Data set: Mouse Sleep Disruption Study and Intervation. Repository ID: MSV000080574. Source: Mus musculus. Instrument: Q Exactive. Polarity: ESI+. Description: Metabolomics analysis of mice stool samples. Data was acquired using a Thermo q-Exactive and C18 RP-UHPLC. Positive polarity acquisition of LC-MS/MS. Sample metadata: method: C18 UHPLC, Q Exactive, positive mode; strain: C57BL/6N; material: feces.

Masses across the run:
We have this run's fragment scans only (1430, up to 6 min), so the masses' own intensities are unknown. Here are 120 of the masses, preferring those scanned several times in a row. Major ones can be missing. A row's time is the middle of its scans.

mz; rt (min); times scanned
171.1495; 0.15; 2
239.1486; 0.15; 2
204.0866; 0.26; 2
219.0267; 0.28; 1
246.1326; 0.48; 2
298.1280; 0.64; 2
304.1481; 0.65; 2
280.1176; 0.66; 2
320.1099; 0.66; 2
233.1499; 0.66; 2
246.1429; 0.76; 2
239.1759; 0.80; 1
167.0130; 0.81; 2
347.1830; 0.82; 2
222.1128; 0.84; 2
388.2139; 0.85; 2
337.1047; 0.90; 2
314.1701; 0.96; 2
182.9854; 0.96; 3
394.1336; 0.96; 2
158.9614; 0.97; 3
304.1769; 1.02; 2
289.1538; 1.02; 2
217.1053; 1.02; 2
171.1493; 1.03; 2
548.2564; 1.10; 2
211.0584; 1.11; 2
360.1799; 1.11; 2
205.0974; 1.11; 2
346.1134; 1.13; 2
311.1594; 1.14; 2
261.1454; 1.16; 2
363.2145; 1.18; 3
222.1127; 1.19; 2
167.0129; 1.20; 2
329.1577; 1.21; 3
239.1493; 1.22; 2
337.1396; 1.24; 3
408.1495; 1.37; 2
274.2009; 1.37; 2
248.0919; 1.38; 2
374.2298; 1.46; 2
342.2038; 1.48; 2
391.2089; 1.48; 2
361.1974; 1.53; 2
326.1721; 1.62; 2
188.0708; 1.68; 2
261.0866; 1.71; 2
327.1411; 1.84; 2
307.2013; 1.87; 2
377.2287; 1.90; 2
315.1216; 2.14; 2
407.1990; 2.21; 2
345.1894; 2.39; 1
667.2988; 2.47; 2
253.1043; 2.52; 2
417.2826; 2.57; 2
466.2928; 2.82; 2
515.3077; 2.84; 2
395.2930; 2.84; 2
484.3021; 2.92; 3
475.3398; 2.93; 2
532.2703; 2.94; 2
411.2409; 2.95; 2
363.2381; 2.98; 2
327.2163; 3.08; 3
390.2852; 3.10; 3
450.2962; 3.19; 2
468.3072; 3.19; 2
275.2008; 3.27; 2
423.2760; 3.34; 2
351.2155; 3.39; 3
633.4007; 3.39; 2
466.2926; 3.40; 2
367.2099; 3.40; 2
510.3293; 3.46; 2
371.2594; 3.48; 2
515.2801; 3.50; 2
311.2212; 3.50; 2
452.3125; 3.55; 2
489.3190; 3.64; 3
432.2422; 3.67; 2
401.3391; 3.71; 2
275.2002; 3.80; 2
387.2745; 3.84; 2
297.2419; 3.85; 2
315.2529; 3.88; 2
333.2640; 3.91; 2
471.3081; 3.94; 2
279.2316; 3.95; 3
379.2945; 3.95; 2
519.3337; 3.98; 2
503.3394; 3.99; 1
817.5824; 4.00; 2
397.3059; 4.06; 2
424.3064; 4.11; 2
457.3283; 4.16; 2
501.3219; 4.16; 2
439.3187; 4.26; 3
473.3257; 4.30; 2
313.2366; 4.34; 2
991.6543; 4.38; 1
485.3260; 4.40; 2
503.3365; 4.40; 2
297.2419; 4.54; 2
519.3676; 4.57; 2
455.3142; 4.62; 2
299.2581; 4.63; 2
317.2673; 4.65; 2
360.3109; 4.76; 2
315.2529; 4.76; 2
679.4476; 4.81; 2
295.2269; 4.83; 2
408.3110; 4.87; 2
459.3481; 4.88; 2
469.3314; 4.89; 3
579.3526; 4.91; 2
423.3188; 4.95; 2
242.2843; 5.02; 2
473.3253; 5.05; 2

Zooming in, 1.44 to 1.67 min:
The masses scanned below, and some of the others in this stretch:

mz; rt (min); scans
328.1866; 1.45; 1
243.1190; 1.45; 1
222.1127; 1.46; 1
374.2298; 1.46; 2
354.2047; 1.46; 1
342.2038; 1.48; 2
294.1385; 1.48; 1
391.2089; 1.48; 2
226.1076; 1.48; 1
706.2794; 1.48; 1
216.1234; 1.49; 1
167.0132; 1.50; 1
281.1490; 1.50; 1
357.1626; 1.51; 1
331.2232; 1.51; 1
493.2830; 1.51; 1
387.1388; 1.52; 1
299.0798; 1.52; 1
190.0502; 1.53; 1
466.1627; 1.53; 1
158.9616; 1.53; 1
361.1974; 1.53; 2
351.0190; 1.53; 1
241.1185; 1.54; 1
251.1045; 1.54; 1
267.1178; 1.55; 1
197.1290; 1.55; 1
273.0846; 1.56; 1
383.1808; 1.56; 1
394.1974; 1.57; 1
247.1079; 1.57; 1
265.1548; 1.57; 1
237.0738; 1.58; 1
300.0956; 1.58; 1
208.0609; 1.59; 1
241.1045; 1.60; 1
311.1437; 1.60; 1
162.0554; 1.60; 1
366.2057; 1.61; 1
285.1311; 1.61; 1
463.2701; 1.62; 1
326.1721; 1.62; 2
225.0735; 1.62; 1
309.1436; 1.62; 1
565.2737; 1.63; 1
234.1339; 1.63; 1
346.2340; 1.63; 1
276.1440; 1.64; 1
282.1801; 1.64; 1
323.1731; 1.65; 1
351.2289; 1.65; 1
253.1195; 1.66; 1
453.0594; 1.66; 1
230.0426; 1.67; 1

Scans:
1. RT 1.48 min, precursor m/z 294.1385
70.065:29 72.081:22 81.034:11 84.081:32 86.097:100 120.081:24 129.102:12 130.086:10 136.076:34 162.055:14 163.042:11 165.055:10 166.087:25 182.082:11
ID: Fragments with one fitting formula: 136.076 C8H10NO+, 120.081 C8H10N+, 86.097 C5H12N+, 84.081 C5H10N+, 81.034 C5H5O+, 72.081 C4H10N+, 70.065 C4H8N+. Ranked ion formulas (unconfirmed): C12H24NO5S+, score 0.12.

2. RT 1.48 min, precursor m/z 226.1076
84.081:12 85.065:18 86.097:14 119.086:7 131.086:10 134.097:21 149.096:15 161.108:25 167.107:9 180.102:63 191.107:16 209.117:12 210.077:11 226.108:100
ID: C11H16NO4+; most likely C11H15NO4 as [M+H]+. No structure assigned. Estimated probability 0.82.
Peaks:
- 84.081 C5H10N+
- 85.065 C5H9O+
- 86.097 C5H12N+
- 119.086 C9H11+
- 131.086 C10H11+ (loss of CH5NO4)
- 134.097 C9H12N+ (loss of C2H4O4)
- 149.096 C10H13O+ (loss of CH3NO3)
- 167.107 C10H15O2+ (loss of CHNO2)
- 180.102 C10H14NO2+ (loss of CH2O2)
- 210.077 C10H12NO4+ (loss of CH4)
- 226.108 C11H16NO4+ precursor

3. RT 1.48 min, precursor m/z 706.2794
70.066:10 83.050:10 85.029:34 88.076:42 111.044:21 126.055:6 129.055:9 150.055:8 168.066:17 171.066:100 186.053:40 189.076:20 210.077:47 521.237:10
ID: Fragments with one fitting formula: 129.055 C6H9O3+, 111.044 C6H7O2+, 88.076 C4H10NO+, 85.029 C4H5O2+, 83.050 C5H7O+, 70.066 C4H8N+.

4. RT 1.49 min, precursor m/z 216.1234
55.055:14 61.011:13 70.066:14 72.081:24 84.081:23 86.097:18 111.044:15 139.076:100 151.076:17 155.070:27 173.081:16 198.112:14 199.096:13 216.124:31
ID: The ion is C10H18NO4+. Estimated probability 1.00.
Peaks:
- 55.055 C4H7+
- 111.044 C6H7O2+
- 139.076 C8H11O2+ (loss of C2H7NO2)
- 151.076 C9H11O2+
- 155.070 C8H11O3+ (loss of C2H7NO)
- 173.081 C8H13O4+ (loss of C2H5N)
- 198.112 C10H16NO3+ (loss of H2O)
- 199.096 C10H15O4+ (loss of NH3)
- 216.124 C10H18NO4+ precursor

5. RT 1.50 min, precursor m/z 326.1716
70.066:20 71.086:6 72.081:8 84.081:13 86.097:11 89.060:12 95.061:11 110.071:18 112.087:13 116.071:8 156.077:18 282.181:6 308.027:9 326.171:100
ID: C15H24N3O5+; most likely C15H23N3O5 as [M+H]+. No structure assigned. Estimated probability 0.84.
Peaks:
- 70.066 C4H8N+
- 71.086 C5H11+
- 72.081 C4H10N+
- 84.081 C5H10N+
- 86.097 C5H12N+
- 89.060 C4H9O2+
- 95.061 C5H7N2+
- 110.071 C5H8N3+
- 112.087 C5H10N3+
- 116.071 C5H10NO2+
- 156.077 C6H10N3O2+
- 282.181 C14H24N3O3+ (loss of CO2)
- 326.171 C15H24N3O5+ precursor

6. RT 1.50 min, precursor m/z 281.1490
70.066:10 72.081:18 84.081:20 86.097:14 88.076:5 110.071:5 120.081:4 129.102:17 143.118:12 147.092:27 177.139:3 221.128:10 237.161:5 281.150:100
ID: The ion is C14H21N2O4+. Estimated probability 0.98.
Peaks:
- 70.066 C4H8N+
- 72.081 C4H10N+
- 84.081 C5H10N+
- 86.097 C5H12N+
- 88.076 C4H10NO+
- 120.081 C8H10N+
- 129.102 C6H13N2O+
- 143.118 C7H15N2O+
- 147.092 C9H11N2+
- 177.139 C11H17N2+
- 221.128 C12H17N2O2+ (loss of C2H4O2)
- 237.161 C13H21N2O2+ (loss of CO2)
- 281.150 C14H21N2O4+ precursor

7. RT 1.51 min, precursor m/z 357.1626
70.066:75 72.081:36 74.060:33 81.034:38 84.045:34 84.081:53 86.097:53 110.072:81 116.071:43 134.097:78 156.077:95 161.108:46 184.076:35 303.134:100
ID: Fragments with one fitting formula: 161.108 C10H13N2+, 134.097 C9H12N+, 116.071 C5H10NO2+, 86.097 C5H12N+, 84.081 C5H10N+, 84.045 C4H6NO+, 81.034 C5H5O+, 74.060 C3H8NO+, 72.081 C4H10N+, 70.066 C4H8N+.

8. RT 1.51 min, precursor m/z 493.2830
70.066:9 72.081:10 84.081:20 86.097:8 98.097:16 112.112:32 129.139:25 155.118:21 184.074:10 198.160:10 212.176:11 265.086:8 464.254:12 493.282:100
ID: Fragments with one fitting formula: 155.118 C8H15N2O+, 129.139 C7H17N2+, 112.112 C7H14N+, 98.097 C6H12N+, 86.097 C5H12N+, 84.081 C5H10N+, 72.081 C4H10N+, 70.066 C4H8N+. Ranked ion formulas (unconfirmed): C28H37N4O4+, score 0.13.

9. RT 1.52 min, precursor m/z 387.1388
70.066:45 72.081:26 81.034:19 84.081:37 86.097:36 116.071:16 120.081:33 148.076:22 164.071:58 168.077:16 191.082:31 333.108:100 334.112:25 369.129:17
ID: Tentative composition C16H23N2O9+. This ion alone may not settle the call. Estimated probability 0.58.
Peaks:
- 70.066 C4H8N+
- 72.081 C4H10N+
- 81.034 C5H5O+
- 84.081 C5H10N+
- 86.097 C5H12N+
- 116.071 C5H10NO2+
- 120.081 C8H10N+
- 148.076 C9H10NO+
- 164.071 C9H10NO2+
- 168.077 C9H12O3+•
- 191.082 C10H11N2O2+
- 333.108 C16H17N2O6+ (loss of 3 H2O)
- 369.129 C16H21N2O8+ (loss of H2O)

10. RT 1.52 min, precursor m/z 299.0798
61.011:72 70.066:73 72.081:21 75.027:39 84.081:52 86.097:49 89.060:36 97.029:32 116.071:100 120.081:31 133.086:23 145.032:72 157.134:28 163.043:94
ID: Tentatively 5'-Methylthioinosine, CSCC1OC(n2cnc3c(=O)[nH]cnc32)C(O)C1O (C11H14N4O4S, [M+H]+). Estimated probability 0.67. Likely class: 5'-deoxyribonucleosides.
Peaks:
- 61.011 C2H5S+
- 70.066 C4H8N+
- 72.081 C4H10N+
- 75.027 C3H7S+
- 84.081 C5H10N+
- 86.097 C5H12N+
- 89.060 C4H9O2+
- 97.029 C5H5O2+
- 116.071 C5H10NO2+
- 120.081 C8H10N+
- 145.032 C6H9O2S+
- 163.043 C6H11O3S+
Candidates for C11H14N4O4S [M+H]+, with the chance of each:
- 5'-Methylthioinosine, CSCC1OC(n2cnc3c(=O)[nH]cnc32)C(O)C1O, p=0.67
- CSC1OC(Cn2cnc3c(=O)[nH]cnc32)C(O)C1O, p=0.06
- none of these, p=0.27

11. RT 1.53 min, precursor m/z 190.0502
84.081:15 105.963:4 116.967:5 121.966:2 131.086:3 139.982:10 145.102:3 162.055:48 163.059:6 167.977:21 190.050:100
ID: Tentatively Kynurenic acid, O=C(O)c1cc(=O)c2ccccc2[nH]1 (C10H7NO3, [M+H]+).

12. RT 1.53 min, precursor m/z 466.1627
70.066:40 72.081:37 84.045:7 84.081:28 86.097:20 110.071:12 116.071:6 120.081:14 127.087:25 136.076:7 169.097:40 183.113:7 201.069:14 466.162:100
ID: Fragments with one fitting formula: 136.076 C8H10NO+, 120.081 C8H10N+, 116.071 C5H10NO2+, 86.097 C5H12N+, 84.081 C5H10N+, 84.045 C4H6NO+, 72.081 C4H10N+, 70.066 C4H8N+. Ranked ion formulas (unconfirmed): C24H24N3O7+, score 0.10.

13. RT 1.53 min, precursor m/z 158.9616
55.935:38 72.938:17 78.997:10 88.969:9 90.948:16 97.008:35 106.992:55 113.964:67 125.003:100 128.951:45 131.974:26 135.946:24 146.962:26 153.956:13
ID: Reads as salt cluster ion. Estimated probability 0.80.

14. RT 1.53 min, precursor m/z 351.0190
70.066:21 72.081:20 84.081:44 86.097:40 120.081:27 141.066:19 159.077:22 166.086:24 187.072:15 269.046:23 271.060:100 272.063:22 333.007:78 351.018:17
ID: Fragments with one fitting formula: 141.066 C6H9N2O2+, 120.081 C8H10N+, 86.097 C5H12N+, 84.081 C5H10N+, 72.081 C4H10N+, 70.066 C4H8N+.

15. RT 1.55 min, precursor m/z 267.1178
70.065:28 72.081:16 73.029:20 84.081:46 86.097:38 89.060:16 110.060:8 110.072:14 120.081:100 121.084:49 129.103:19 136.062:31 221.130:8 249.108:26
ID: Tentative composition C10H15N6O3+. Estimated probability 0.59.
Peaks:
- 70.065 C4H8N+
- 72.081 C4H10N+
- 73.029 C3H5O2+
- 84.081 C5H10N+
- 86.097 C5H12N+
- 89.060 C4H9O2+
- 110.060 C6H8NO+
- 110.072 C5H8N3+
- 129.103 C6H13N2O+
- 136.062 C5H6N5+

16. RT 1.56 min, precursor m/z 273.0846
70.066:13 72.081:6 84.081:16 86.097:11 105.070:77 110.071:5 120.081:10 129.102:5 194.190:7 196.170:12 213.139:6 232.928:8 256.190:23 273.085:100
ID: Tentative composition C12H14N2NaO4+. This ion alone may not settle the call. Estimated probability 0.55.
Peaks:
- 70.066 C4H8N+
- 72.081 C4H10N+
- 84.081 C5H10N+
- 105.070 C8H9+
- 120.081 C8H10N+
- 273.085 C12H14N2NaO4+ precursor

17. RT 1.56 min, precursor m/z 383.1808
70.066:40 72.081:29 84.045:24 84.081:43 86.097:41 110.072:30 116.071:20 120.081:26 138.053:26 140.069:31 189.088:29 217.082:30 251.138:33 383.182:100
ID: Neutral losses: C5H8O4 to 251.138. Fragments with one fitting formula: 120.081 C8H10N+, 116.071 C5H10NO2+, 86.097 C5H12N+, 84.081 C5H10N+, 84.045 C4H6NO+, 72.081 C4H10N+, 70.066 C4H8N+. Ranked ion formulas (unconfirmed): C18H27N2O7+, score 0.27.

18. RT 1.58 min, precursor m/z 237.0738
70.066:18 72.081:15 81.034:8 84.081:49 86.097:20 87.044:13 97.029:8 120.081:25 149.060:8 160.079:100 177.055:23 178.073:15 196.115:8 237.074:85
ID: Fragments with one fitting formula: 87.044 C4H7O2+, 86.097 C5H12N+, 84.081 C5H10N+, 81.034 C5H5O+, 72.081 C4H10N+, 70.066 C4H8N+.

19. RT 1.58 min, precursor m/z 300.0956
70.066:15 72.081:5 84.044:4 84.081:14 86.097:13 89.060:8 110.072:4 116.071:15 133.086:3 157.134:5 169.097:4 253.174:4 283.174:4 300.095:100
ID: Tentative composition C13H15N3NaO4+. This ion alone may not settle the call. Estimated probability 0.89.
Peaks:
- 70.066 C4H8N+
- 72.081 C4H10N+
- 84.044 C4H6NO+
- 84.081 C5H10N+
- 86.097 C5H12N+
- 89.060 C4H9O2+
- 110.072 C5H8N3+
- 116.071 C5H10NO2+
- 169.097 C8H13N2O2+
- 300.095 C13H15N3NaO4+ precursor

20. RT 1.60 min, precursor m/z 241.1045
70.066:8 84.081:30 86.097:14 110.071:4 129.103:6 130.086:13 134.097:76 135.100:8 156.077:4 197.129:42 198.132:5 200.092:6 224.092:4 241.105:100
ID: Fragments with one fitting formula: 134.097 C9H12N+, 86.097 C5H12N+, 84.081 C5H10N+, 70.066 C4H8N+.

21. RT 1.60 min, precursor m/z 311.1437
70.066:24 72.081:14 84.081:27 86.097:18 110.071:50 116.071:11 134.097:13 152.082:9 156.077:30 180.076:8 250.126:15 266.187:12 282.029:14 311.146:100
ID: Possibly a dimer of the ion at 156.077. Fragments with one fitting formula: 152.082 C7H10N3O+, 134.097 C9H12N+, 116.071 C5H10NO2+, 86.097 C5H12N+, 84.081 C5H10N+, 72.081 C4H10N+, 70.066 C4H8N+.

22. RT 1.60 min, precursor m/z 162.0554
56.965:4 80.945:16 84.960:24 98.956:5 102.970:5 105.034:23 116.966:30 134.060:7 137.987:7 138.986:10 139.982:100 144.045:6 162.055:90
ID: The ion is C9H8NO2+. Possibly formed in the source. Some main peaks are unassigned, so the spectrum may be mixed.

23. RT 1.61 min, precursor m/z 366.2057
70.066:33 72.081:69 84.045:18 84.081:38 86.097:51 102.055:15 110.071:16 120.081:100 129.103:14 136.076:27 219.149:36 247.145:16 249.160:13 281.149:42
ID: Tentative composition C15H32N3O5S+. This ion alone may not settle the call. Estimated probability 0.71.
Peaks:
- 70.066 C4H8N+
- 72.081 C4H10N+
- 84.045 C4H6NO+
- 84.081 C5H10N+
- 86.097 C5H12N+
- 102.055 C4H8NO2+
- 110.071 C5H8N3+
- 120.081 C8H10N+
- 129.103 C6H13N2O+
- 136.076 C8H10NO+
- 219.149 C13H19N2O+
- 247.145 C14H19N2O2+
- 249.160 C14H21N2O2+

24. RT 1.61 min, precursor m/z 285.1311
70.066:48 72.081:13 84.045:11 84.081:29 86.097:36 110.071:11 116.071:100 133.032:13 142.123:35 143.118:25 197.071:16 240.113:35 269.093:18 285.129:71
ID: Fragments with one fitting formula: 142.123 C8H16NO+, 116.071 C5H10NO2+, 86.097 C5H12N+, 84.081 C5H10N+, 84.045 C4H6NO+, 72.081 C4H10N+, 70.066 C4H8N+.

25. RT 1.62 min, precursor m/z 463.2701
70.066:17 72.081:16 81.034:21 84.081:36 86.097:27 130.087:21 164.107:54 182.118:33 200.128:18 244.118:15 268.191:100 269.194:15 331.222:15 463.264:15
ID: Fragments with one fitting formula: 130.087 C6H12NO2+, 86.097 C5H12N+, 84.081 C5H10N+, 81.034 C5H5O+, 72.081 C4H10N+, 70.066 C4H8N+.

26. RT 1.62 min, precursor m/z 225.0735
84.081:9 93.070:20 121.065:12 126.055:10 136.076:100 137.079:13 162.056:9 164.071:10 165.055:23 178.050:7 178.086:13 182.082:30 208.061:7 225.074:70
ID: Tentative composition C9H14NaO5+. This ion alone may not settle the call.

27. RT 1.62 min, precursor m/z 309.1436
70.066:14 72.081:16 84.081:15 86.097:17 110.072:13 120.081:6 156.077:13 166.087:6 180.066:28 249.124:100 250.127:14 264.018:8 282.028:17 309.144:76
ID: Neutral losses: C2H4O2 to 249.124. Fragments with one fitting formula: 156.077 C6H10N3O2+, 120.081 C8H10N+, 86.097 C5H12N+, 84.081 C5H10N+, 72.081 C4H10N+, 70.066 C4H8N+.

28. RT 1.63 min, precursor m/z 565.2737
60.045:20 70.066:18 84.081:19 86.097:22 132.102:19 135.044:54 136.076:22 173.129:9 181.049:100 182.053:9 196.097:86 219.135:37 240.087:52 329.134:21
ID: Fragments with one fitting formula: 136.076 C8H10NO+, 86.097 C5H12N+, 84.081 C5H10N+, 70.066 C4H8N+, 60.045 C2H6NO+.

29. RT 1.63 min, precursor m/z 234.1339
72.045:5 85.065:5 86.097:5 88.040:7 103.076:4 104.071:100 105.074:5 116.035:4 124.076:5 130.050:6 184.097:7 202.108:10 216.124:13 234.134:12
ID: Tentatively Methyl pantothenate, COC(=O)CCNC(=O)C(O)C(C)(C)CO (C10H19NO5, [M+H]+). Estimated probability 0.64.
Peaks:
- 72.045 C3H6NO+
- 85.065 C5H9O+
- 86.097 C5H12N+
- 88.040 C3H6NO2+
- 103.076 C5H11O2+
- 104.071 C4H10NO2+
- 116.035 C4H6NO3+
- 124.076 C7H10NO+
- 130.050 C5H8NO3+
- 184.097 C9H14NO3+
- 202.108 C9H16NO4+ (loss of CH4O)
- 216.124 C10H18NO4+ (loss of H2O)
- 234.134 C10H20NO5+ precursor
Candidates for C10H19NO5 [M+H]+, with the chance of each:
- Methyl pantothenate, COC(=O)CCNC(=O)C(O)C(C)(C)CO, p=0.64
- none of these, p=0.36

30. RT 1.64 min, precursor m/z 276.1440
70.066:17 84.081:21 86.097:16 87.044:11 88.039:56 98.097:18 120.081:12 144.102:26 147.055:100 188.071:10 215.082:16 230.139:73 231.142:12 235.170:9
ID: C12H22NO6+; most likely C12H21NO6 as [M+H]+. No structure assigned. Estimated probability 0.93.
Peaks:
- 70.066 C4H8N+
- 84.081 C5H10N+
- 86.097 C5H12N+
- 87.044 C4H7O2+
- 88.039 C3H6NO2+
- 98.097 C6H12N+
- 120.081 C8H10N+
- 144.102 C7H14NO2+
- 188.071 C11H10NO2+
- 230.139 C11H20NO4+ (loss of CH2O2)

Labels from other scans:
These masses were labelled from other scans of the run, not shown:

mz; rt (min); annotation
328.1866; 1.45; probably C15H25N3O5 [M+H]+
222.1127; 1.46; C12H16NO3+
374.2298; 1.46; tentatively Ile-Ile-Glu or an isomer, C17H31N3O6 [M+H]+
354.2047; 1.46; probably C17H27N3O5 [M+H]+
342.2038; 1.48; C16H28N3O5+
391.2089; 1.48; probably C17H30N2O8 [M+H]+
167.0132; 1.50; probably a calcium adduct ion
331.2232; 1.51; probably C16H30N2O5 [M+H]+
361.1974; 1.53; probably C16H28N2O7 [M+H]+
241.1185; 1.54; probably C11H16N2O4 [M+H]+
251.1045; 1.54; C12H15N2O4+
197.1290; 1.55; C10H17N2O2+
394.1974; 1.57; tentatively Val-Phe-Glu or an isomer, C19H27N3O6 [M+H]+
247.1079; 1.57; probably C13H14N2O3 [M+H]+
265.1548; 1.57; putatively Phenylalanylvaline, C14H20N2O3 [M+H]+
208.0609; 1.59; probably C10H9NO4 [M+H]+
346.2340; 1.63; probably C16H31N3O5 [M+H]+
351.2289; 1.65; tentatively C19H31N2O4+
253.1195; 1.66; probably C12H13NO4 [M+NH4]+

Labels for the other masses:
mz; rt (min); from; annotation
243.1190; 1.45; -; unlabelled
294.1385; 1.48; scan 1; unlabelled
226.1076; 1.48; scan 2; probably C11H15NO4 [M+H]+
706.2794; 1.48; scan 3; unlabelled
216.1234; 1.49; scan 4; C10H18NO4+
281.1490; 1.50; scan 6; C14H21N2O4+
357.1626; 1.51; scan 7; unlabelled
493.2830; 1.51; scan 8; unlabelled
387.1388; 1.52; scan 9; tentatively C16H23N2O9+
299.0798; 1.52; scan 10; tentatively 5'-Methylthioinosine, C11H14N4O4S [M+H]+
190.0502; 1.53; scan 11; tentatively Kynurenic acid, C10H7NO3 [M+H]+
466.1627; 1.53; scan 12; unlabelled
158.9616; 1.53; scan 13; probably a salt cluster ion
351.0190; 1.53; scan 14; unlabelled
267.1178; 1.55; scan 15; tentatively C10H15N6O3+
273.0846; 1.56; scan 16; tentatively C12H14N2NaO4+
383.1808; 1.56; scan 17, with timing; probably [M+Na]+ of the molecule that gives 361.1974 (C16H28N2O7)
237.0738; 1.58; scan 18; unlabelled
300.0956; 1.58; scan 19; tentatively C13H15N3NaO4+
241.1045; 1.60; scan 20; unlabelled
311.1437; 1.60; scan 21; unlabelled
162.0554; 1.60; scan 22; probably C9H8NO2+ (the spectrum may be mixed)
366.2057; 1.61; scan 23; tentatively C15H32N3O5S+
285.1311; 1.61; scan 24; unlabelled
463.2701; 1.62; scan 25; unlabelled
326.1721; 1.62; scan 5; probably C15H23N3O5 [M+H]+
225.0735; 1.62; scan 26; tentatively C9H14NaO5+
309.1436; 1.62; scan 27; unlabelled
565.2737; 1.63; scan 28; unlabelled
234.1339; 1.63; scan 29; tentatively Methyl pantothenate, C10H19NO5 [M+H]+
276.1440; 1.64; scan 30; probably C12H21NO6 [M+H]+
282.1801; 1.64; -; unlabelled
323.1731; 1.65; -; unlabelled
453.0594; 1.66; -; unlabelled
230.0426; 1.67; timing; probably [M+Na]+ of the molecule that gives 208.0609 (C10H9NO4)

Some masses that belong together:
- At 1.53 min, 2 masses probably come from one molecule, C16H28N2O7: 361.1974 [M+H]+ and 383.1808 [M+Na]+.
- At 1.59 min, 2 masses probably come from one molecule, C10H9NO4: 208.0609 [M+H]+ and 230.0426 [M+Na]+.